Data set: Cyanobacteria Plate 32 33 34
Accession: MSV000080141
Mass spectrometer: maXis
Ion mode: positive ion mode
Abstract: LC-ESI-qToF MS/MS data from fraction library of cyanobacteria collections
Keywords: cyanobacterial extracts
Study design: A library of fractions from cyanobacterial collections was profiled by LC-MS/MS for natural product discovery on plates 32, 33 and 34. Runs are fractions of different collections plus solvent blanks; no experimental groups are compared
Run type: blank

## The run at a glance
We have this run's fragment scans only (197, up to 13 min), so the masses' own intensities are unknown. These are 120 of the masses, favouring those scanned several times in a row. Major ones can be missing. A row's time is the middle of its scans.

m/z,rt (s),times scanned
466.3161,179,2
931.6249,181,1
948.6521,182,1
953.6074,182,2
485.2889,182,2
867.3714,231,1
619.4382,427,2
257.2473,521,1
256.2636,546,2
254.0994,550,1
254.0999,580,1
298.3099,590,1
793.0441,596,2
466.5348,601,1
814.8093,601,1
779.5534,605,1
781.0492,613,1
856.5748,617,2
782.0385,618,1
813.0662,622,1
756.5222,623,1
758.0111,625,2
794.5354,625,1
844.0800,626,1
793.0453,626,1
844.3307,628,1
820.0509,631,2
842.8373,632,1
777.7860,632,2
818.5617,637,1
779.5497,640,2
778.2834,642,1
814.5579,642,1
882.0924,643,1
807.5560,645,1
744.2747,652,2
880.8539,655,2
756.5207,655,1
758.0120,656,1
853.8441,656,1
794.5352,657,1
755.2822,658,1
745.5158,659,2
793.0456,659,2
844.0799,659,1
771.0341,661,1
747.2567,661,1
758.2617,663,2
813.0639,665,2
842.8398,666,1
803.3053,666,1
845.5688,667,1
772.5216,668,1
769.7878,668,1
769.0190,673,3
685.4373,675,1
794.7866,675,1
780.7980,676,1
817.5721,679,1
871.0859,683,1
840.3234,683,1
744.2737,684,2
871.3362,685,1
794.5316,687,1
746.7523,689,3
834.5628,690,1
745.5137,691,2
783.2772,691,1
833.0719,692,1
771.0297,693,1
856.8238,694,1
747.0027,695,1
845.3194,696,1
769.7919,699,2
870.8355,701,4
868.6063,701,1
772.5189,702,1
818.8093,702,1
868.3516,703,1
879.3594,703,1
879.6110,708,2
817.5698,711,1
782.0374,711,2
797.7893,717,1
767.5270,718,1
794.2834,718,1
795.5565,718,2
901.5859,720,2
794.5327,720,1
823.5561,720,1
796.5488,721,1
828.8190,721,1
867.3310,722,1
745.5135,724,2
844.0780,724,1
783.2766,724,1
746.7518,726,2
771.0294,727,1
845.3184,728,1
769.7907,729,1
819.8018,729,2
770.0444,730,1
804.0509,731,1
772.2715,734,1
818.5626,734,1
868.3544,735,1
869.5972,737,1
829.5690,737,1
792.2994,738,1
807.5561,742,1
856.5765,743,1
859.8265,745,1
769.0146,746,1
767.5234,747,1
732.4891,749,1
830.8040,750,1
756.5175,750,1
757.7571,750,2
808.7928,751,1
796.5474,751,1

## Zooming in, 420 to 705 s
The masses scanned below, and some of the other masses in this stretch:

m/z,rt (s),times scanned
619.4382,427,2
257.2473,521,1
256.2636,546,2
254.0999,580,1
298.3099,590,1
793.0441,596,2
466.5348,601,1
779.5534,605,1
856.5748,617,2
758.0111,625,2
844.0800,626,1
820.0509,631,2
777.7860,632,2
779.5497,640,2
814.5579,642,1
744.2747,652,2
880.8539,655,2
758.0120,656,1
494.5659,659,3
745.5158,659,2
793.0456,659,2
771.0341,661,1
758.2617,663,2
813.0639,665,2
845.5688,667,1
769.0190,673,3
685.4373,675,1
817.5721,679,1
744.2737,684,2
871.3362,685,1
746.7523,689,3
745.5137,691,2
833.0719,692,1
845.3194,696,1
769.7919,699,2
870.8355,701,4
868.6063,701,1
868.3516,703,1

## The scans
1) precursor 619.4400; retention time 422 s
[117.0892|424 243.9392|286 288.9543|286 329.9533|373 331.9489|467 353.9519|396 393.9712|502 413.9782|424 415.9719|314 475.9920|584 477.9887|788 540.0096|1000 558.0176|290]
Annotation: Ion formula C31H64NaO10+; adduct and structure open. Another ion of the same compound would help confirm this. Much of the strong signal is not assigned to this ion.

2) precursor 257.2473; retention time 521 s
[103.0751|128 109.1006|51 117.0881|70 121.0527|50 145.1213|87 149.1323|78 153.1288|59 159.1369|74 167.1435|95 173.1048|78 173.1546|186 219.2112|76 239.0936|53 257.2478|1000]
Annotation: Ion C16H33O2+, likely [M+H]+ of C16H32O2; structure open.

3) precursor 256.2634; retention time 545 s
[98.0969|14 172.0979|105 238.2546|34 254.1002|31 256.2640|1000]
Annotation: Tentative composition C16H34NO+.

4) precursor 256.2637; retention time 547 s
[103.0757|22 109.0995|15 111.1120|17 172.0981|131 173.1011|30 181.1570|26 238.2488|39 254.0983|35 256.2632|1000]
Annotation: Tentative composition C16H34NO+.

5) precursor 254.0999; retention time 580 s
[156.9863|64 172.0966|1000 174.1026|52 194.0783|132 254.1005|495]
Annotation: Tentatively 2-[acetyl(2-acetyloxyethyl)amino]ethyl acetate, CC(=O)OCCN(CCOC(C)=O)C(C)=O (C10H17NO5, [M+Na]+). Estimated probability 0.53. Class: Carboxylic acids and derivatives.
Possible structures for C10H17NO5 [M+Na]+ (probability): 2-[acetyl(2-acetyloxyethyl)amino]ethyl acetate, CC(=O)OCCN(CCOC(C)=O)C(C)=O (53%); none of these (47%)
Peak formulas, by exact mass: 254.1005 = C10H17NNaO5+ precursor; 194.0783 = C8H13NNaO3+ loss of C2H4O2; 172.0966 = C8H14NO3+ loss of C2H3NaO2

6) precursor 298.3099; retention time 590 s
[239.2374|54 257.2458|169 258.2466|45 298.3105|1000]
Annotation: Tentative composition C19H40NO+.

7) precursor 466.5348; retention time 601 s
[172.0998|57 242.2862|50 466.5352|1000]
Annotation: Tentative composition C32H68N+. This scan alone may not settle the call.

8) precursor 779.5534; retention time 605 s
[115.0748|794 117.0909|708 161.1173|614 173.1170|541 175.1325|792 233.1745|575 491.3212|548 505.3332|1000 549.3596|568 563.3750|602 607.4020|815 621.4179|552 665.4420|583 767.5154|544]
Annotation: Formula: undetermined. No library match.

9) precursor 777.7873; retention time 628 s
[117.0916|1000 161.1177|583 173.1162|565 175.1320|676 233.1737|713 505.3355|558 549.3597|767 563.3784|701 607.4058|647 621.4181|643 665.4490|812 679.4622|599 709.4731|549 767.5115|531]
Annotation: By mass alone: 117.0916 C6H13O2+. Formula: undetermined. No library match.

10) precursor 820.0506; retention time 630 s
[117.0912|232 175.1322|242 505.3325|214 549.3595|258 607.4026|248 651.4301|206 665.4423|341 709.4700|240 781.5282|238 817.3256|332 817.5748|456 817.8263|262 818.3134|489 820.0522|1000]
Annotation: Formula: undetermined. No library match.

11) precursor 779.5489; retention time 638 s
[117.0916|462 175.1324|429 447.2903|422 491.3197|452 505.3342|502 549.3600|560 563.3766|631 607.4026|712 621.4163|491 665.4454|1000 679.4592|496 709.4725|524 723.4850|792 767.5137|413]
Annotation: By mass alone: 117.0916 C6H13O2+. Formula: undetermined. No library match.

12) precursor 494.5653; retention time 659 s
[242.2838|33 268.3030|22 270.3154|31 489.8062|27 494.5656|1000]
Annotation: [M]+ of C34H72N; a weak lead is Dihexadecyldimethylammonium, CCCCCCCCCCCCCCCC[N+](C)(C)CCCCCCCCCCCCCCCC or something close to it. Estimated probability 0.61. Class: Organonitrogen compounds.
Possible structures for C34H72N [M]+ (probability): Dihexadecyldimethylammonium, CCCCCCCCCCCCCCCC[N+](C)(C)CCCCCCCCCCCCCCCC (40%); none of these (60%)
Peak formulas, by exact mass: 494.5656 = C34H72N+ precursor; 270.3154 = C18H40N+; 242.2838 = C16H36N+

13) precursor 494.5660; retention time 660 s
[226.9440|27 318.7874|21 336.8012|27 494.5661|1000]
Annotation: Tentative composition C34H72N+.

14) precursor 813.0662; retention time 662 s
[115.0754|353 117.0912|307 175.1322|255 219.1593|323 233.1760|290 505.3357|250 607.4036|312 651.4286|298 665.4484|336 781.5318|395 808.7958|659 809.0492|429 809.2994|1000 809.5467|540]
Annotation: Formula: undetermined. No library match.

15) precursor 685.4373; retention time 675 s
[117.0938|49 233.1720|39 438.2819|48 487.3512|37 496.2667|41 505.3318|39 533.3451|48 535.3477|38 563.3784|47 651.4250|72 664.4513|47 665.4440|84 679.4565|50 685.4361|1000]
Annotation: Tentative composition C42H63NaO4P+. Another ion of the same compound would help confirm this.

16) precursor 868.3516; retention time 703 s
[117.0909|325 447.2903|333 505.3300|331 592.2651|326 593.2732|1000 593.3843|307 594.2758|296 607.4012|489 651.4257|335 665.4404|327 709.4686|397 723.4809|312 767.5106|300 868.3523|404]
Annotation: Formula: undetermined. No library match.

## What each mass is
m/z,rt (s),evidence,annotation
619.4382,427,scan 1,probably C31H64NaO10+ (the spectrum may be mixed)
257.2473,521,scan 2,probably C16H32O2 [M+H]+
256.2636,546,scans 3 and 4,tentatively C16H34NO+
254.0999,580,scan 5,"tentatively 2-[acetyl(2-acetyloxyethyl)amino]ethyl acetate, C10H17NO5 [M+Na]+, usually a lab contaminant"
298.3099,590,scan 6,tentatively C19H40NO+
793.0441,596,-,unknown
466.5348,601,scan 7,tentatively C32H68N+
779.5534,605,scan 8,unknown
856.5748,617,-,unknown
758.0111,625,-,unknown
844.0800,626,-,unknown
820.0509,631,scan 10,unknown
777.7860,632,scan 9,unknown
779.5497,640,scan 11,unknown
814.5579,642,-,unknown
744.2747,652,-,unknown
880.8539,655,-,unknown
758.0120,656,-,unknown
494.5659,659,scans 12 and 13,"tentatively Dihexadecyldimethylammonium or an isomer, C34H72N [M]+, usually a lab contaminant"
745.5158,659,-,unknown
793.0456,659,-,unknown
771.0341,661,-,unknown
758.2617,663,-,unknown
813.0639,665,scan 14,unknown
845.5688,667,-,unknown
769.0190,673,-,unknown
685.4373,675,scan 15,tentatively C42H63NaO4P+
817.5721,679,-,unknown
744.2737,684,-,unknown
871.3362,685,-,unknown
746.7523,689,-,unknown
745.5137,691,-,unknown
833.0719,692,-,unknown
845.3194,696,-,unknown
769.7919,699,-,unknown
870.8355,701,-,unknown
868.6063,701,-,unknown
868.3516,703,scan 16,unknown